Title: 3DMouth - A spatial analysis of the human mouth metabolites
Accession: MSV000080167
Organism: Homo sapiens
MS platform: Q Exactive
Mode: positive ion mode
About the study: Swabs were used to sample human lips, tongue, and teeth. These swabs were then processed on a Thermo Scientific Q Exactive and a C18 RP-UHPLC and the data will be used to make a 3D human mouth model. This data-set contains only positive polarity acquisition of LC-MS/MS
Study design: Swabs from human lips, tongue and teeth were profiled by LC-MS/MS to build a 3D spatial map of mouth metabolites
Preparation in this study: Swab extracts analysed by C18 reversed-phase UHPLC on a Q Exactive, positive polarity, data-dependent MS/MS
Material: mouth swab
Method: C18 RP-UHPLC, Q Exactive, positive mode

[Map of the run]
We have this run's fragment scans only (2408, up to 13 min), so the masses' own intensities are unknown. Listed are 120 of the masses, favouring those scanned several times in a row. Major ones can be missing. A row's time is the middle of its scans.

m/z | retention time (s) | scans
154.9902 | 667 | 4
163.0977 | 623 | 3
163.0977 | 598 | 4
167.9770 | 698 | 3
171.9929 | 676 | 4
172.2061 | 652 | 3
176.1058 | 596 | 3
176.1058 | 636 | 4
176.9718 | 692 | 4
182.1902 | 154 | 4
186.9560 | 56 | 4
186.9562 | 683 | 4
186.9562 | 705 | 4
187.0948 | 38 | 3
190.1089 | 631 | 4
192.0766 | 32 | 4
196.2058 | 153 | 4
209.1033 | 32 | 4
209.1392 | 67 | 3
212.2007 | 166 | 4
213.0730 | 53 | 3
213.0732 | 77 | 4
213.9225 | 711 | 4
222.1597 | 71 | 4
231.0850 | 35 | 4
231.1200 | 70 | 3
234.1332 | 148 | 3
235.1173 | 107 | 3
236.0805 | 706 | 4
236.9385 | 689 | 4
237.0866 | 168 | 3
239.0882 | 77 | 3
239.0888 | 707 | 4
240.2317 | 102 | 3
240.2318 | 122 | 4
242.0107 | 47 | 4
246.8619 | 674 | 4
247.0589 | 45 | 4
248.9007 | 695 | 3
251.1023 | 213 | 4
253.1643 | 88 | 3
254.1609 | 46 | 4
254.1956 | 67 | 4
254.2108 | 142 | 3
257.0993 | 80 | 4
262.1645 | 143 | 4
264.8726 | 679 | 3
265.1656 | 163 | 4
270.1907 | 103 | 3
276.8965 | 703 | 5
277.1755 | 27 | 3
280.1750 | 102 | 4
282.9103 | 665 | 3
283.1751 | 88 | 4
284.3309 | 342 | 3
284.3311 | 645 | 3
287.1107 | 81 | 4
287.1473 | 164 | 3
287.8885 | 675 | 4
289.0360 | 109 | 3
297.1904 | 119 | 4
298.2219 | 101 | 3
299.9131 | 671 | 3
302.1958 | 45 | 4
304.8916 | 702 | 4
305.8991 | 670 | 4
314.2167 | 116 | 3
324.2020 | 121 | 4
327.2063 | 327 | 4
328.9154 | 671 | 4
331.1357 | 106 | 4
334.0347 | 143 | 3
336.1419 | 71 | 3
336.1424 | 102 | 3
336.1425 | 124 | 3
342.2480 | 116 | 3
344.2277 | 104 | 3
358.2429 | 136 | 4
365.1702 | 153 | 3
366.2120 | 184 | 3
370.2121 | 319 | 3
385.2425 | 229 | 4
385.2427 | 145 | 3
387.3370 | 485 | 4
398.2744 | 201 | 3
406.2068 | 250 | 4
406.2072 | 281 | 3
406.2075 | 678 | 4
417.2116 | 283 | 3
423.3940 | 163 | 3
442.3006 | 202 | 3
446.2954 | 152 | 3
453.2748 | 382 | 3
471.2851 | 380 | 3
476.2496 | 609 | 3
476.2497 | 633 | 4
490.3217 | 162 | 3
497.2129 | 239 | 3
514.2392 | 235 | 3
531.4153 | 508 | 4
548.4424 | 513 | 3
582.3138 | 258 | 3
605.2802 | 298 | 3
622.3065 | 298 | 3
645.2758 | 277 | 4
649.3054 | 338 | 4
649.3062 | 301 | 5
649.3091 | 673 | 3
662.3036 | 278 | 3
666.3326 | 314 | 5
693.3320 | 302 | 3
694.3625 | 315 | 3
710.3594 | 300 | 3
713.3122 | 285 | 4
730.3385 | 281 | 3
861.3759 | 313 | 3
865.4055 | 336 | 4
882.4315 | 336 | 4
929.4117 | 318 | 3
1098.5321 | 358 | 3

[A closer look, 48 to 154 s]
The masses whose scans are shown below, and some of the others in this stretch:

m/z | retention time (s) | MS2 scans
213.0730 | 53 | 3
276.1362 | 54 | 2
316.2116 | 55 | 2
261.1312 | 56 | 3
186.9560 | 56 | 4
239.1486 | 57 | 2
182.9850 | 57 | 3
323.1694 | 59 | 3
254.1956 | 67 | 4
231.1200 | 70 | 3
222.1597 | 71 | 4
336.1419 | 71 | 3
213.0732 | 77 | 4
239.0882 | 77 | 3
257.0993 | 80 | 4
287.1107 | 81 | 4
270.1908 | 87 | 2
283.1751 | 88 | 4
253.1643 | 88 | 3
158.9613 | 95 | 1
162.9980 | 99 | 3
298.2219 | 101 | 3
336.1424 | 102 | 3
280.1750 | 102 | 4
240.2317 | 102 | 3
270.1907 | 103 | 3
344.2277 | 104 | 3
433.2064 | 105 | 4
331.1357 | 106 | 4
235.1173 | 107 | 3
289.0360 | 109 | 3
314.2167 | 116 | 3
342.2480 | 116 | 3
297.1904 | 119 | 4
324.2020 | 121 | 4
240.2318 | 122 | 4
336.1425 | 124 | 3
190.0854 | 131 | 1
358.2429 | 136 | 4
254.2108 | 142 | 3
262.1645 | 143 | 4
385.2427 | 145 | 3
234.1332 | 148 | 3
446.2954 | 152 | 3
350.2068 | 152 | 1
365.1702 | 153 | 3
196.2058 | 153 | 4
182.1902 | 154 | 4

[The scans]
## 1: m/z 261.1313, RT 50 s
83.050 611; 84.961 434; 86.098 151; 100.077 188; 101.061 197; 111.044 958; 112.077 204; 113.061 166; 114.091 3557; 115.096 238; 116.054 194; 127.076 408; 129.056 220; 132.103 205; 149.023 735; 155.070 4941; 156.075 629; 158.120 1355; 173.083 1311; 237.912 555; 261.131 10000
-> Tentatively pentaethylene glycol, OCCOCCOCCOCCOCCO or a related isomer (C10H22O6, [M+Na]+). Another ion of the same compound would help confirm this. Confidence 0.54.
Annotated peaks: 83.050 C5H7O+ | 111.044 C6H7O2+ | 127.076 C7H11O2+ | 129.056 C6H9O3+ | 261.131 C10H22NaO6+ precursor

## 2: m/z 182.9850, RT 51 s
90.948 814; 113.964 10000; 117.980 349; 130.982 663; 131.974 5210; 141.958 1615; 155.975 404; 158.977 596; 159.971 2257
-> Reads as inorganic or metal-containing ion. Confidence 0.80.

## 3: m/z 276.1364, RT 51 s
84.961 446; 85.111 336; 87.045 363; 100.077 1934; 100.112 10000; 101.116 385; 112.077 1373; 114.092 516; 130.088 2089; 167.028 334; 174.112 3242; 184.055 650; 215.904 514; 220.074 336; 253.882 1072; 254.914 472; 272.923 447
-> Fragments with one fitting formula: 100.112 C6H14N+. Tentative formulas, best first: C12H23NO4P+ 0.37; C11H22N3O3S+ 0.33. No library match.

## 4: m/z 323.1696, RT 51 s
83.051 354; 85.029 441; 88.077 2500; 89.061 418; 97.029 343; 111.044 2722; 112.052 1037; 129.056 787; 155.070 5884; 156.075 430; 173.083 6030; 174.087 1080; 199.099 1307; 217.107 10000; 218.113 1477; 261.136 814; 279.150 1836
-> Ion formula probably C14H27O8+. Confidence 0.89.
Annotated peaks: 85.029 C4H5O2+ | 89.061 C4H9O2+ | 111.044 C6H7O2+ | 129.056 C6H9O3+ | 217.107 C10H17O5+ | 261.136 C12H21O6+ (loss of C2H6O2)

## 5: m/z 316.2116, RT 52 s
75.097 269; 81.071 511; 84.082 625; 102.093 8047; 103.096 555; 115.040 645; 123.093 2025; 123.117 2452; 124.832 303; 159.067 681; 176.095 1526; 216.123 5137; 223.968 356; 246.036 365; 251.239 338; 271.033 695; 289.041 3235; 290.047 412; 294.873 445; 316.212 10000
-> C16H30NO5+; most likely C16H29NO5 as [M+H]+. No structure assigned. Confidence 0.74.
Annotated peaks: 81.071 C6H9+ | 84.082 C5H10N+ | 102.093 C5H12NO+ | 115.040 C5H7O3+ | 123.117 C9H15+ | 159.067 C7H11O4+ | 216.123 C10H18NO4+ | 316.212 C16H30NO5+ precursor
Possible structures for C16H29NO5 [M+H]+ (probability): COC(=O)CCC(=O)OCCN1C(C)(C)CC(O)CC1(C)C: 46% | C=C(CC(=O)OC)OOCCN1C(C)(C)CC(O)CC1(C)C: 16% | not listed: 38%

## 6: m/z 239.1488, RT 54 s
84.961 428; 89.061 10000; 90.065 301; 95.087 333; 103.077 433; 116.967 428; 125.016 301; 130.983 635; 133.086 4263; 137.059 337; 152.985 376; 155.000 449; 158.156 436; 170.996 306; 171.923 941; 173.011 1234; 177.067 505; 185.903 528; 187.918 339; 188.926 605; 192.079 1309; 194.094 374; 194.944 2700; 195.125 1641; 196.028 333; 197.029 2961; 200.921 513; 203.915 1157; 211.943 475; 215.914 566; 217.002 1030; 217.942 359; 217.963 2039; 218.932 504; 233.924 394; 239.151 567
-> Tentatively pentaethylene glycol, OCCOCCOCCOCCOCCO or a related isomer (C10H22O6, [M+H]+). This scan alone may not settle the call. Confidence 0.54.
Annotated peaks: 89.061 C4H9O2+ | 103.077 C5H11O2+ | 195.125 C8H19O5+ (loss of C2H4O) | 239.151 C10H23O6+ precursor
Possible structures for C10H22O6 [M+H]+ (probability): pentaethylene glycol, OCCOCCOCCOCCOCCO: 38% | not listed: 62%

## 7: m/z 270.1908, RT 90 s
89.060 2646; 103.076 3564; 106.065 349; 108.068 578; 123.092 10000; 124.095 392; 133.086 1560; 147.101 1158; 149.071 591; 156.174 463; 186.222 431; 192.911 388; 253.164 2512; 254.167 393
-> The ion is C11H28NO6+. Confidence 1.00. Likely class: Organooxygen compounds.
Annotated peaks: 89.060 C4H9O2+ | 103.076 C5H11O2+ | 147.101 C7H15O3+ | 156.174 C10H22N+ | 253.164 C11H25O6+ (loss of NH3)

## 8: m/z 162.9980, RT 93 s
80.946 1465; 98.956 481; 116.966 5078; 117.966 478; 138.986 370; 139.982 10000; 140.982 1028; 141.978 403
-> Reads as inorganic or metal-containing ion. Confidence 0.80.

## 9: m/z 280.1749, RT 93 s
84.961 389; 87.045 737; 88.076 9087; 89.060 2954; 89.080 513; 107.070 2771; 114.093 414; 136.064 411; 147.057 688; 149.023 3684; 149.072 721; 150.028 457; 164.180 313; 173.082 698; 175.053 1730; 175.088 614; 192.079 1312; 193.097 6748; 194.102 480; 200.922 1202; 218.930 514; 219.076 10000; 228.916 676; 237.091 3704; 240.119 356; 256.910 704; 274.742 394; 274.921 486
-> Ion formula probably C12H26NO6+.

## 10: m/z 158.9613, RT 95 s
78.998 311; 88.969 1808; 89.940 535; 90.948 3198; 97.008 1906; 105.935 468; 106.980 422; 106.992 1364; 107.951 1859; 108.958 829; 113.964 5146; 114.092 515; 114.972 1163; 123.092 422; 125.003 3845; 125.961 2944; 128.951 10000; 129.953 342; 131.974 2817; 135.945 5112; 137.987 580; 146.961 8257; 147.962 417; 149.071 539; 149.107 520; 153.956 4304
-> Reads as salt cluster ion. Confidence 0.80.

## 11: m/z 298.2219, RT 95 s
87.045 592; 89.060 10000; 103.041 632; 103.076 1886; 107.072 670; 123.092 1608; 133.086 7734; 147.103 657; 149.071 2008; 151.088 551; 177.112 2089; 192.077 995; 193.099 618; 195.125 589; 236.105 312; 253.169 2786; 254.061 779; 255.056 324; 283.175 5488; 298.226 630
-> C13H32NO6+; most likely C13H28O6 as [M+NH4]+. No structure assigned. Confidence 0.77.
Annotated peaks: 87.045 C4H7O2+ | 89.060 C4H9O2+ | 103.041 C4H7O3+ | 103.076 C5H11O2+ | 107.072 C4H11O3+ | 147.103 C7H15O3+ | 298.226 C13H32NO6+ precursor

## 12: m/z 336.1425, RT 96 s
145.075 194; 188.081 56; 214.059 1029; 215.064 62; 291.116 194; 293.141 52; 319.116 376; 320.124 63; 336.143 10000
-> C16H19N5NaO2+; most likely C16H19N5O2 as [M+Na]+. No structure assigned. Confidence 0.81.
Annotated peaks: 214.059 C9H9N3NaO2+ | 293.141 C15H18N4NaO+ (loss of HNCO) | 319.116 C16H16N4NaO2+ (loss of NH3) | 336.143 C16H19N5NaO2+ precursor

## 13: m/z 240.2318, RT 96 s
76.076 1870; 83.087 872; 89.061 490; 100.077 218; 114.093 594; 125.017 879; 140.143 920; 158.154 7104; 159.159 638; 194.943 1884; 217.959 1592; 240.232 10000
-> C15H30NO+; most likely C15H29NO as [M+H]+. No structure assigned. Confidence 0.87. Likely class: Organonitrogen compounds.
Annotated peaks: 76.076 C3H10NO+ | 83.087 C6H11+ | 114.093 C6H12NO+ | 140.143 C9H18N+ | 158.154 C9H20NO+ (loss of C6H10) | 240.232 C15H30NO+ precursor
Possible structures for C15H29NO [M+H]+ (probability): 1-(dicyclohexylamino)propan-2-ol, CC(O)CN(C1CCCCC1)C1CCCCC1: 10% | not listed: 90%

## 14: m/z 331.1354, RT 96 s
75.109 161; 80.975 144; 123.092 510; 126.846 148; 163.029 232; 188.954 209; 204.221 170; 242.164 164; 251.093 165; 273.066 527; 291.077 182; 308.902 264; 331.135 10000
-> Ion formula probably C13H24NaO8+. Another ion of the same compound would help confirm this.

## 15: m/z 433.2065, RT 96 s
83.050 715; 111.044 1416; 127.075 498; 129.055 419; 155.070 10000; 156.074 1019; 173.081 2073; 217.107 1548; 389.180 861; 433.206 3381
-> [M+H]+ of C20H32O10; best candidate, uncertain: 1,4,7,14,17,20-hexaoxacyclohexacosane-8,13,21,26-tetrone, O=C1CCCCC(=O)OCCOCCOC(=O)CCCCC(=O)OCCOCCO1. Confidence 0.67. Likely class: Carboxylic acids and derivatives.
Annotated peaks: 83.050 C5H7O+ | 111.044 C6H7O2+ | 127.075 C7H11O2+ | 129.055 C6H9O3+ | 217.107 C10H17O5+ | 389.180 C18H29O9+ (loss of C2H4O) | 433.206 C20H33O10+ precursor
Possible structures for C20H32O10 [M+H]+ (probability): 1,4,7,14,17,20-hexaoxacyclohexacosane-8,13,21,26-tetrone, O=C1CCCCC(=O)OCCOCCOC(=O)CCCCC(=O)OCCOCCO1: 67% | not listed: 33%

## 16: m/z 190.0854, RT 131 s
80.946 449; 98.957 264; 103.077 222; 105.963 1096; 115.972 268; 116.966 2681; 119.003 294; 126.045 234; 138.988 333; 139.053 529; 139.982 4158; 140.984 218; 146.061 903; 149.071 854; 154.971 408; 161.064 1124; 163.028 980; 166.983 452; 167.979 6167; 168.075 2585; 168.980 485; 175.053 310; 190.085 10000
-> Ion formula probably C11H12NO2+. Another ion of the same compound would help confirm this. Much of the strong signal is not assigned to this ion.

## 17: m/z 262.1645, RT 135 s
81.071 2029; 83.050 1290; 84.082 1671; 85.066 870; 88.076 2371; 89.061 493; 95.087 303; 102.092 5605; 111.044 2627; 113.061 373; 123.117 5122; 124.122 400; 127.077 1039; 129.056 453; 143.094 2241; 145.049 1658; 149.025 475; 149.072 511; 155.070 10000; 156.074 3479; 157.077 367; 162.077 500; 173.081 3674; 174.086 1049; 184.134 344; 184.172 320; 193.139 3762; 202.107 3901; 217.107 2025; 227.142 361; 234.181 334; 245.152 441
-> C12H24NO5+; most likely C12H23NO5 as [M+H]+. No structure assigned. This scan alone may not settle the call. Confidence 0.77.
Annotated peaks: 81.071 C6H9+ | 83.050 C5H7O+ | 84.082 C5H10N+ | 85.066 C5H9O+ | 88.076 C4H10NO+ | 89.061 C4H9O2+ | 102.092 C5H12NO+ | 111.044 C6H7O2+ | 123.117 C9H15+ | 127.077 C7H11O2+ | 129.056 C6H9O3+ | 145.049 C6H9O4+ | 162.077 C6H12NO4+ | 202.107 C9H16NO4+ (loss of C3H8O) | 217.107 C10H17O5+ (loss of C2H7N)

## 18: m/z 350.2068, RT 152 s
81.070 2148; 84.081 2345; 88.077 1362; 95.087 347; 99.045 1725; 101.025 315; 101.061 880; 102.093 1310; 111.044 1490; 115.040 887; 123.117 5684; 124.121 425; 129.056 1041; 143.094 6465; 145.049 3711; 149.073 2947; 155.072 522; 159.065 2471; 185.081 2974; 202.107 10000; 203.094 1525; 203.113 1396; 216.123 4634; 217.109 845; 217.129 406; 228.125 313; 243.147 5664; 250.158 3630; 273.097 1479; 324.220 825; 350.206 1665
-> Fragments with one fitting formula: 88.077 C4H10NO+, 84.081 C5H10N+. Tentative formulas, best first: C18H28N3O4+ 0.21. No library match.

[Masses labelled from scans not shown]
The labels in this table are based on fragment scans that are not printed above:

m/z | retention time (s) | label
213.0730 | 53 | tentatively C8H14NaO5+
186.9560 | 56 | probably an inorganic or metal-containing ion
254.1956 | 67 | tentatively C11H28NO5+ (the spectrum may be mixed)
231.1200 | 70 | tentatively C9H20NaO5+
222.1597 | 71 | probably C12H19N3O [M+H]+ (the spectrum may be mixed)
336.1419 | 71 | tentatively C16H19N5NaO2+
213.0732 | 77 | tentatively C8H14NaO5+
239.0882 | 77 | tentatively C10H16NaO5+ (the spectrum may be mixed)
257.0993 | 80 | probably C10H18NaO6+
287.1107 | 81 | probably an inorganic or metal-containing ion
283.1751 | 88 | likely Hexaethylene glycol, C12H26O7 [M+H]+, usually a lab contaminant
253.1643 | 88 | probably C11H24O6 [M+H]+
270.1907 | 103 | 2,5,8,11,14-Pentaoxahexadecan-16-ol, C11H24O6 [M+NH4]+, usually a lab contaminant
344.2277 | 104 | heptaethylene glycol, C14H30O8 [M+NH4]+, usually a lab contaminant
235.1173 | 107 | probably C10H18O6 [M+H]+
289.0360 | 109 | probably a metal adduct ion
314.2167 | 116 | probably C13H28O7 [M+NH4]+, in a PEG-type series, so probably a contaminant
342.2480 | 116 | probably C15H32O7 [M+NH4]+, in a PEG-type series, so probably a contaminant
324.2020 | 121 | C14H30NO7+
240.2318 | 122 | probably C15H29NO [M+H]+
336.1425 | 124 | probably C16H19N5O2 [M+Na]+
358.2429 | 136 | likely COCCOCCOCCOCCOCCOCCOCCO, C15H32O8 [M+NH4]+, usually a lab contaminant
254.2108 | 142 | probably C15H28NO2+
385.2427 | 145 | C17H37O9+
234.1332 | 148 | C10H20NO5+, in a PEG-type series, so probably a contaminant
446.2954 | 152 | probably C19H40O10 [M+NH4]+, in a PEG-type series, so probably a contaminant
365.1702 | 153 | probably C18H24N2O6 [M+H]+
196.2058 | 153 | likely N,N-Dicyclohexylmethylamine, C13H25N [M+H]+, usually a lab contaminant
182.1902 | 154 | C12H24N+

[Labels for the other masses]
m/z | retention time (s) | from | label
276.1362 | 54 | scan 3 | unknown
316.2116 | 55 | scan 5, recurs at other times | probably C16H29NO5 [M+H]+ (perhaps background, or a peak's tail)
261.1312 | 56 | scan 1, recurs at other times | tentatively pentaethylene glycol or an isomer, C10H22O6 [M+Na]+, usually a lab contaminant (perhaps background, or a peak's tail)
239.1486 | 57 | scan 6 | tentatively pentaethylene glycol or an isomer, C10H22O6 [M+H]+, usually a lab contaminant
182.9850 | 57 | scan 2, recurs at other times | probably an inorganic or metal-containing ion (perhaps background, or a peak's tail)
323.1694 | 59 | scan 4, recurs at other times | tentatively C14H27O8+ (perhaps background, or a peak's tail)
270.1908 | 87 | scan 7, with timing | probably [M+NH4]+ of the molecule that gives 253.1643 (C11H24O6)
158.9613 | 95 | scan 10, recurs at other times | probably a salt cluster ion (perhaps background, or a peak's tail)
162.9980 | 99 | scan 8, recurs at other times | probably an inorganic or metal-containing ion (perhaps background, or a peak's tail)
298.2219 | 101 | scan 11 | probably C13H28O6 [M+NH4]+, in a PEG-type series, so probably a contaminant
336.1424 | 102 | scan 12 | probably C16H19N5O2 [M+Na]+
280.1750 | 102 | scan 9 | tentatively C12H26NO6+
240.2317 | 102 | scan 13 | probably C15H29NO [M+H]+
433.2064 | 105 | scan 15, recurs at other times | tentatively 1,4,7,14,17,20-hexaoxacyclohexacosane-8,13,21,26-tetrone, C20H32O10 [M+H]+, usually a lab contaminant (perhaps background, or a peak's tail)
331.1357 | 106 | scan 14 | tentatively C13H24NaO8+
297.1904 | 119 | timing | probably [M+H]+ of the molecule that gives 314.2167 (C13H28O7), in a PEG-type series, so probably a contaminant
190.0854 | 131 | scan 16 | tentatively C11H12NO2+ (the spectrum may be mixed)
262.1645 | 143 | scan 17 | probably C12H23NO5 [M+H]+, in a PEG-type series, so probably a contaminant
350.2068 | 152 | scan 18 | unknown

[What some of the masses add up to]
- At 88 s, 2 masses probably come from one molecule, C11H24O6: 253.1643 [M+H]+ and 270.1908 [M+NH4]+.
- At 116 s, 2 masses probably come from one molecule, C13H28O7, in a PEG-type series, so probably a contaminant: 314.2167 [M+NH4]+ and 297.1904 [M+H]+.